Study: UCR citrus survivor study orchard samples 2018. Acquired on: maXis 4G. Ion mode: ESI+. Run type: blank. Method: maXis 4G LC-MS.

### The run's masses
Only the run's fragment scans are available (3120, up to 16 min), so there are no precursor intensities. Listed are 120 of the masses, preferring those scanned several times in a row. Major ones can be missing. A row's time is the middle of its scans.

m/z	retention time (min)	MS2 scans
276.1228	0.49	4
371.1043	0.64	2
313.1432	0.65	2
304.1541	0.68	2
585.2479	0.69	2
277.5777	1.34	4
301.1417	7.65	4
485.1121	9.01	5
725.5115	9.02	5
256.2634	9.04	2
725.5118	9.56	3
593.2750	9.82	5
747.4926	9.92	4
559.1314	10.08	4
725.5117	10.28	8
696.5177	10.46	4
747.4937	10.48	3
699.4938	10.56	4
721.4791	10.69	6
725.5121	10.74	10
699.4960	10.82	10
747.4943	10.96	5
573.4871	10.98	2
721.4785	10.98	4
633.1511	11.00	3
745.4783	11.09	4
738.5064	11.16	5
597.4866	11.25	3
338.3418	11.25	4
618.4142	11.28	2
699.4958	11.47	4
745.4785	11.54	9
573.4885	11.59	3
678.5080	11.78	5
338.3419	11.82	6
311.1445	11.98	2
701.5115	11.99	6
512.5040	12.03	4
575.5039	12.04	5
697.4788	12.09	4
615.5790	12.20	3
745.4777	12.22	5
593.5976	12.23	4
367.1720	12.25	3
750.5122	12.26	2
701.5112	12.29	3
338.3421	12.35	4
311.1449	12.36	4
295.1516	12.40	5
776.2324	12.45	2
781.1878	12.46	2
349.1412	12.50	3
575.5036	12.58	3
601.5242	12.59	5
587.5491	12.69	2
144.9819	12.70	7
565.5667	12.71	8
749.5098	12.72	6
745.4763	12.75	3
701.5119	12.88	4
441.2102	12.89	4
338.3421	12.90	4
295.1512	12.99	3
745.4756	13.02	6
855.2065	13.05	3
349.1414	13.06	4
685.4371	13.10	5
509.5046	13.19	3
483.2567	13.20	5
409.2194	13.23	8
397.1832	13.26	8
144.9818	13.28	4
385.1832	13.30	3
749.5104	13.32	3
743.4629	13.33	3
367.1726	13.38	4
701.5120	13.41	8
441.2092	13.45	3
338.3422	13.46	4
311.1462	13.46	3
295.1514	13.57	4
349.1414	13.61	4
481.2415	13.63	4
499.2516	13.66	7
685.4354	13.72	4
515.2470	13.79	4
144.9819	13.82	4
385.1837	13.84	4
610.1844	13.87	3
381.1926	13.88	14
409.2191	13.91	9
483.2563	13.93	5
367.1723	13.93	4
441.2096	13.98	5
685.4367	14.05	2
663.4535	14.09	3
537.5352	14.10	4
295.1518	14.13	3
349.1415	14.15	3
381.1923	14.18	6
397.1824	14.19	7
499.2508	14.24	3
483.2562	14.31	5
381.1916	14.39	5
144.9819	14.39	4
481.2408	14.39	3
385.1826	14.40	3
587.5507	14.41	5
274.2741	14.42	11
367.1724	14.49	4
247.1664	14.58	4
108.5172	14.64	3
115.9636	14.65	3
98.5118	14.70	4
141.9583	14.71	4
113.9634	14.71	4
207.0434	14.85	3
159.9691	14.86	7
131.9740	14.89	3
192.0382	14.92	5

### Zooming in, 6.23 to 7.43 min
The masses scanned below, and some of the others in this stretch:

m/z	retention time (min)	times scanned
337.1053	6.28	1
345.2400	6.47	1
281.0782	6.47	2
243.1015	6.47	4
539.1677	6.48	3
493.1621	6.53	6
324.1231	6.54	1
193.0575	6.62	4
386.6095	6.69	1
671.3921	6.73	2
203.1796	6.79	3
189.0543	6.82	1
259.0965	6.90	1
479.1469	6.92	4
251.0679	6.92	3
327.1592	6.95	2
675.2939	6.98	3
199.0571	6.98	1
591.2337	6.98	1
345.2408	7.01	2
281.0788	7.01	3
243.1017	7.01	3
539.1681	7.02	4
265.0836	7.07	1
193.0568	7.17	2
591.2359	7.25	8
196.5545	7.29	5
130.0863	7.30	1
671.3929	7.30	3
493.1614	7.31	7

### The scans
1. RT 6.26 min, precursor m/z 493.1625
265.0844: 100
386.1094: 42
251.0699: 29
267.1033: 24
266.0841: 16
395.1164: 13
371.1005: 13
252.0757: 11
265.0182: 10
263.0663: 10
Likely formula C29H26O6 ([M+Na]+, ion C29H26NaO6+). A better scan would help confirm this.

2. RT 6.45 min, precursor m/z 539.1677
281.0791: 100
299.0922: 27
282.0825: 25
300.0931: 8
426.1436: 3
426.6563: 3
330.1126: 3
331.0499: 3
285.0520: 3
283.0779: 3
Ion formula C30H28NaO8+; adduct and structure open.

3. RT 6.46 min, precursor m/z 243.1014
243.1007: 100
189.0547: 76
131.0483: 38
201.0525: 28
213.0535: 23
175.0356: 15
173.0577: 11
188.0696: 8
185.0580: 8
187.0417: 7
Ion formula C15H15O3+; adduct and structure open. A better scan would help confirm this.

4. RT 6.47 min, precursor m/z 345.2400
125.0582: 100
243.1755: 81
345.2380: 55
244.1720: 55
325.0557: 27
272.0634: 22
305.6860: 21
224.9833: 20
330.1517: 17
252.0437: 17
Ion formula C20H34NaO3+; adduct and structure open. A better scan would help confirm this. Much of the strong signal is not assigned to this ion.

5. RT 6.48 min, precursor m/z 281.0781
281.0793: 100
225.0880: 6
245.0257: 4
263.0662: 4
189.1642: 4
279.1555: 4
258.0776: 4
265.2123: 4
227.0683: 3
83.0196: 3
Neutral losses: H2O to 263.0662. Tentative composition C15H14NaO4+. A better scan would help confirm this.

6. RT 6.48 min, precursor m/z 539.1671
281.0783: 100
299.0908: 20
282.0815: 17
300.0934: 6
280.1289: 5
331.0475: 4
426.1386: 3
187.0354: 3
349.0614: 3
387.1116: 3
Ion formula C30H28NaO8+; adduct and structure open.

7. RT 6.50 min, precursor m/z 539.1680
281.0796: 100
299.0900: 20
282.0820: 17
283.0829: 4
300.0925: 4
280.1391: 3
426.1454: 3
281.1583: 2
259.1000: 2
Ion formula C30H28NaO8+; adduct and structure open.

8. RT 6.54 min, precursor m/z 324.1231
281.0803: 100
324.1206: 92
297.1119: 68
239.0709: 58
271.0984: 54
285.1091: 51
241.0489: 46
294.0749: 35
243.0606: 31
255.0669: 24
Neutral losses: HCN to 297.1119. Formula candidates: C19H18NO4+, score 0.87. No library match.

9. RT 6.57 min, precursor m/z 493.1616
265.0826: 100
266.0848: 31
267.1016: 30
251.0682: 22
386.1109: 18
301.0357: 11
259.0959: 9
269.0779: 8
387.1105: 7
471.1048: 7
Likely formula C29H26O6 ([M+Na]+, ion C29H26NaO6+). A better scan would help confirm this.

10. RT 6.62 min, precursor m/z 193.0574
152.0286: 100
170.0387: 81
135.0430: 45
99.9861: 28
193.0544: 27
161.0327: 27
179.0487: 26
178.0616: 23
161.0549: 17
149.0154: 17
No confident formula. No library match.

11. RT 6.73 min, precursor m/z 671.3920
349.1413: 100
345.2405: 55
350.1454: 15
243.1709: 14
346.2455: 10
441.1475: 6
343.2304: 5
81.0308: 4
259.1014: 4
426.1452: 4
Likely formula C38H50N6O5 ([M+H]+, ion C38H51N6O5+). A better scan would help confirm this.

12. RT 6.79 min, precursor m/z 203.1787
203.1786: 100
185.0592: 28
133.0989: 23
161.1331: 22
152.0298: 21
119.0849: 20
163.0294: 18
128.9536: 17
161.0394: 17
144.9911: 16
Tentative composition C15H23+. A better scan would help confirm this. Much of the strong signal is not assigned to this ion.

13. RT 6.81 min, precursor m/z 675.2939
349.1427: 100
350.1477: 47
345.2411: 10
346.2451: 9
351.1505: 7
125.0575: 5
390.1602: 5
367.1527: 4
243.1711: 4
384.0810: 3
Tentative composition C40H44NaO8+.

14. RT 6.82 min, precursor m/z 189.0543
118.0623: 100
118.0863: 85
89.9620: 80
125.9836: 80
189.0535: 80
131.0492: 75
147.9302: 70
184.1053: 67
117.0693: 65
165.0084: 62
Ion formula C11H9O3+; adduct and structure open. A better scan would help confirm this. Much of the strong signal is not assigned to this ion.

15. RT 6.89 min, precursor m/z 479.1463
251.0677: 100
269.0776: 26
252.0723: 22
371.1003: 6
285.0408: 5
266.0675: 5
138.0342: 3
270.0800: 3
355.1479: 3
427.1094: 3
Tentative composition C28H24NaO6+. A better scan would help confirm this.

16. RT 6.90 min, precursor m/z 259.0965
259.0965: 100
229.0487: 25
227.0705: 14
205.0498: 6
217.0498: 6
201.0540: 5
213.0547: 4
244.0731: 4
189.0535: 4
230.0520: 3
Ion formula C15H15O4+; adduct and structure open. Class: Coumarins and derivatives.

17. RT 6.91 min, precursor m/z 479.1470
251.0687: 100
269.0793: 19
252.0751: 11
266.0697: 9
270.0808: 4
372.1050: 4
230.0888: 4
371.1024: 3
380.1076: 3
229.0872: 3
Ion formula C28H24NaO6+; adduct and structure open. Class: Coumarins and derivatives.

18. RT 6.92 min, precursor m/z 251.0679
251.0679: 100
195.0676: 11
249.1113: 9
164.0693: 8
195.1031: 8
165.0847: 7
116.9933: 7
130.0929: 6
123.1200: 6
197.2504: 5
Ion formula C14H12NaO3+; adduct and structure open. This ion alone may not settle the call.

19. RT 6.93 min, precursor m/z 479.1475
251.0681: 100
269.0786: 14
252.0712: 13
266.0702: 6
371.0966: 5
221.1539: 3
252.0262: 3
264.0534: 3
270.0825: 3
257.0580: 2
Ion formula C28H24NaO6+; adduct and structure open. Class: Coumarins and derivatives.

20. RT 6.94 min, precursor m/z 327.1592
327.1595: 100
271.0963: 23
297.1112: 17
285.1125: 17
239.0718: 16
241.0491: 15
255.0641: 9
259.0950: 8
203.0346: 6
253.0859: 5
Likely formula C20H22O4 ([M+H]+, ion C20H23O4+).
Structure candidates for C20H22O4 [M+H]+, most likely first:
- Dentatin, C=CC(C)(C)c1c2c(c(OC)c3ccc(=O)oc13)C=CC(C)(C)O2 0.29
- C=CC(C)(C)c1c(OC)c2c(c3ccc(=O)oc13)OC(C)(C)C=C2 0.17
- none of these 0.54

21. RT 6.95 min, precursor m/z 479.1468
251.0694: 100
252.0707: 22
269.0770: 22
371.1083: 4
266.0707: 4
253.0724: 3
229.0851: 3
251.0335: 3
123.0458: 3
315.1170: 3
Ion formula C28H24NaO6+; adduct and structure open. Class: Coumarins and derivatives.

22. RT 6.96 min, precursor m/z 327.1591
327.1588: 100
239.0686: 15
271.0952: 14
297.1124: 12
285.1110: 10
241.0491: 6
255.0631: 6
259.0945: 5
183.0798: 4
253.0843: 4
Neutral losses: C3H6 to 285.1110, C4H8 to 271.0952. Likely formula C20H22O4 ([M+H]+, ion C20H23O4+).
Structure candidates for C20H22O4 [M+H]+, most likely first:
- Dentatin, C=CC(C)(C)c1c2c(c(OC)c3ccc(=O)oc13)C=CC(C)(C)O2 0.29
- C=CC(C)(C)c1c(OC)c2c(c3ccc(=O)oc13)OC(C)(C)C=C2 0.17
- none of these 0.54

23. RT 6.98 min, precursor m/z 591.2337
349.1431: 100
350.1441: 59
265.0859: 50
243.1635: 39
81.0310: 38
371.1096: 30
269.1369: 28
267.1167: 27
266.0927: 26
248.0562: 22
No confident formula. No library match.

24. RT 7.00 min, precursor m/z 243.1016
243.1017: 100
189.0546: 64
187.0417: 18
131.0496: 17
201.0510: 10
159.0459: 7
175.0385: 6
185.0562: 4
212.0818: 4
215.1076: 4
Neutral losses: C5H8 to 175.0385. Ion formula C15H15O3+; adduct and structure open. A better scan would help confirm this.
Structure candidates, most likely first:
- Auraptenol, C=C(C)C(O)Cc1c(OC)ccc2ccc(=O)oc12 as [M+H-H2O]+ 0.07
- Meranzin, COc1ccc2ccc(=O)oc2c1CC(O)C(C)(C)O as [M+H-2H2O]+ 0.04
- 7-methoxy-8-(3-methylcyclobut-2-en-1-yl)chromen-2-one, COc1ccc2ccc(=O)oc2c1C1C=C(C)C1 as [M+H]+ 0.03
- none of these 0.86

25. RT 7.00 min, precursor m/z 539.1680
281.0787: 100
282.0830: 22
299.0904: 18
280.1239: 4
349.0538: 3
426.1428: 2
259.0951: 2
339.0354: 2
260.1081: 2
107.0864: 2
Ion formula C30H28NaO8+; adduct and structure open.

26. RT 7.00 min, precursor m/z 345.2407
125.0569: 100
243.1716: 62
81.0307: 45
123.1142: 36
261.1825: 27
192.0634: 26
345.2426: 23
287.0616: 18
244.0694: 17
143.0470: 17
Tentative composition C20H34NaO3+.

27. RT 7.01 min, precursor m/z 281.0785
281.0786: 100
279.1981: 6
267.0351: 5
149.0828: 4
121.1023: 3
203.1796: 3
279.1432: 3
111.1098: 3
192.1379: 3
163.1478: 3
Tentative composition C15H14NaO4+. A better scan would help confirm this.

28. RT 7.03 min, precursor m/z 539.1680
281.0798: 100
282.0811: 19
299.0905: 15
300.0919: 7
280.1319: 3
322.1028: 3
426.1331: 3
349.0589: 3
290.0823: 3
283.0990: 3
Ion formula C30H28NaO8+; adduct and structure open.

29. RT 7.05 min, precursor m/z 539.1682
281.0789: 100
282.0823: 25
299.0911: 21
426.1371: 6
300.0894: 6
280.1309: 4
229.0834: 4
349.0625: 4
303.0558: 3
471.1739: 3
Ion formula C30H28NaO8+; adduct and structure open.

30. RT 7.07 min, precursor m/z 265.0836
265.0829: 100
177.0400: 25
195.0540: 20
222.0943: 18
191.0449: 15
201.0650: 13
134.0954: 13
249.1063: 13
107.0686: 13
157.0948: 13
Ion formula C15H14NaO3+; adduct and structure open. This ion alone may not settle the call. Much of the strong signal is not assigned to this ion.

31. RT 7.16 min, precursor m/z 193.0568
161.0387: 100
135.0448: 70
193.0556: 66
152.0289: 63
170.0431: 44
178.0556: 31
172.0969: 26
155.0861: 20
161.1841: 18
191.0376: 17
No confident formula. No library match.

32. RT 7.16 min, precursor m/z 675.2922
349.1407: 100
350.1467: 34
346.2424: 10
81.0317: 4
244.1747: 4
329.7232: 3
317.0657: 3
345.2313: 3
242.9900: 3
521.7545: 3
Tentative composition C40H44NaO8+.

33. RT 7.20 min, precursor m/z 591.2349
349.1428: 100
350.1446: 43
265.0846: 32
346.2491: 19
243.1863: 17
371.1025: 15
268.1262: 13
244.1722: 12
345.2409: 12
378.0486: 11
Level 4: C33H35FN2O5S | [M+H]+.

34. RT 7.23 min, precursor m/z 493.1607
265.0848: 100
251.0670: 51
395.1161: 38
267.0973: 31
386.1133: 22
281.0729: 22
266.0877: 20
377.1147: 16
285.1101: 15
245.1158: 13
Tentative composition C29H26NaO6+. A better scan would help confirm this.

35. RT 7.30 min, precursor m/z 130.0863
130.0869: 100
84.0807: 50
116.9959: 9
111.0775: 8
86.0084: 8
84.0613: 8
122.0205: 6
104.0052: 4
Likely formula C6H11NO2 ([M+H]+, ion C6H12NO2+). Class: Carboxylic acids and derivatives.

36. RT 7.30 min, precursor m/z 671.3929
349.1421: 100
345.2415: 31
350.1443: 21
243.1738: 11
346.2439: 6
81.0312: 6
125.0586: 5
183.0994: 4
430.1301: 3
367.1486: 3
Tentatively COc1ccc(C23CCC(CN(C(=O)C4CCC(OC(=O)N5CC(O)C5)CC4)c4cncc(-c5cnn(C(C)C)c5)n4)(CC2)CC3)cc1C or a related isomer (C38H50N6O5, [M+H]+). A better scan would help confirm this.

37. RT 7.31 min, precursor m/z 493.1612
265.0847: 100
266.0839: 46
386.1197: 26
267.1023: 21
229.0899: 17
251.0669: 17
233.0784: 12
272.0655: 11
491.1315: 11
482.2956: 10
Likely formula C29H26O6 ([M+Na]+, ion C29H26NaO6+). A better scan would help confirm this.

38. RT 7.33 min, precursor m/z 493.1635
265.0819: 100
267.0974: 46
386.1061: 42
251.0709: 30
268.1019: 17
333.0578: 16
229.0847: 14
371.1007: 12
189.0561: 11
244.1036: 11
Tentative composition C29H26NaO6+. A better scan would help confirm this.

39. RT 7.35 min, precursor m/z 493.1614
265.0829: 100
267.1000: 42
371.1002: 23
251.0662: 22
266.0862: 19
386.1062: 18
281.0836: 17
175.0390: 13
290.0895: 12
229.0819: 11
Likely formula C29H26O6 ([M+Na]+, ion C29H26NaO6+). A better scan would help confirm this.

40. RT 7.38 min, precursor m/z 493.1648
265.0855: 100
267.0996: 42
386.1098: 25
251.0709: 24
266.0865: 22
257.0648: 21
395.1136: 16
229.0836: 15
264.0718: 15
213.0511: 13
Tentative composition C29H26NaO6+. A better scan would help confirm this.

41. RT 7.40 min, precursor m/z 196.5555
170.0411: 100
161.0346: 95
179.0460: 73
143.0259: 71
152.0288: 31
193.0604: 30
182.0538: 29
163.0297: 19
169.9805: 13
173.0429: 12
No confident formula. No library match.

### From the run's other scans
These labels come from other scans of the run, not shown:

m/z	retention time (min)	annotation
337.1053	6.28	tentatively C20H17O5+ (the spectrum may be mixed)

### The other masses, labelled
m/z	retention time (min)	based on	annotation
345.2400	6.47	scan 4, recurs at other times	probably C20H34NaO3+ (the spectrum may be mixed) (perhaps background, or a peak's tail)
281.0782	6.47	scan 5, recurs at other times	tentatively C15H14NaO4+ (perhaps background, or a peak's tail)
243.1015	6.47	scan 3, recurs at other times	probably C15H15O3+ (perhaps background, or a peak's tail)
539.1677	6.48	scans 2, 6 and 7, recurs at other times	C30H28NaO8+ (perhaps background, or a peak's tail)
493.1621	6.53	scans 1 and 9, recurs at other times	probably C29H26O6 [M+Na]+ (perhaps background, or a peak's tail)
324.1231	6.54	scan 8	no label
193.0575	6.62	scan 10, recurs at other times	no label (perhaps background, or a peak's tail)
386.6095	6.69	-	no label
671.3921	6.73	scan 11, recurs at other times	probably C38H50N6O5 [M+H]+ (perhaps background, or a peak's tail)
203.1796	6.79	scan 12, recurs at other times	tentatively C15H23+ (the spectrum may be mixed) (perhaps background, or a peak's tail)
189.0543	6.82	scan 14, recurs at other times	probably C11H9O3+ (the spectrum may be mixed) (perhaps background, or a peak's tail)
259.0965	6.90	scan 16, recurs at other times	C15H15O4+ (perhaps background, or a peak's tail)
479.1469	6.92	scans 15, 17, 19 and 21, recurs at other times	tentatively C28H24NaO6+ (perhaps background, or a peak's tail)
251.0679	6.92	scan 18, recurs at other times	probably C14H12NaO3+ (perhaps background, or a peak's tail)
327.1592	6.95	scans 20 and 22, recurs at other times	probably C20H22O4 [M+H]+ (perhaps background, or a peak's tail)
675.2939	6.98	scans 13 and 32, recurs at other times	tentatively C40H44NaO8+ (perhaps background, or a peak's tail)
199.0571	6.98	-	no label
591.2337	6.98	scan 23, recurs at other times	no label (perhaps background, or a peak's tail)
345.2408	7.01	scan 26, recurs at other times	tentatively C20H34NaO3+ (perhaps background, or a peak's tail)
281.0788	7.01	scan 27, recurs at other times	tentatively C15H14NaO4+ (perhaps background, or a peak's tail)
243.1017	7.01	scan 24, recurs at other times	probably C15H15O3+ (perhaps background, or a peak's tail)
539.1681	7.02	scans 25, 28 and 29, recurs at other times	C30H28NaO8+ (perhaps background, or a peak's tail)
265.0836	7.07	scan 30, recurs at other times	probably C15H14NaO3+ (the spectrum may be mixed) (perhaps background, or a peak's tail)
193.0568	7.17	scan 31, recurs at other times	no label (perhaps background, or a peak's tail)
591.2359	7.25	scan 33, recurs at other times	probably C33H35FN2O5S [M+H]+ (perhaps background, or a peak's tail)
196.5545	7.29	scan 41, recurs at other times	no label (perhaps background, or a peak's tail)
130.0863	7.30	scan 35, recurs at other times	probably C6H11NO2 [M+H]+ (perhaps background, or a peak's tail)
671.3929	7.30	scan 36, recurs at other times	tentatively COc1ccc(C23CCC(CN(C(=O)C4CCC(OC(=O)N5CC(O)C5)CC4)c4cncc(-c5cnn(C(C)C)c5)n4)(CC2)CC3)cc1C or an isomer, C38H50N6O5 [M+H]+ (perhaps background, or a peak's tail)
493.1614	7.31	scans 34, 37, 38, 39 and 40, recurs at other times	probably C29H26O6 [M+Na]+ (perhaps background, or a peak's tail)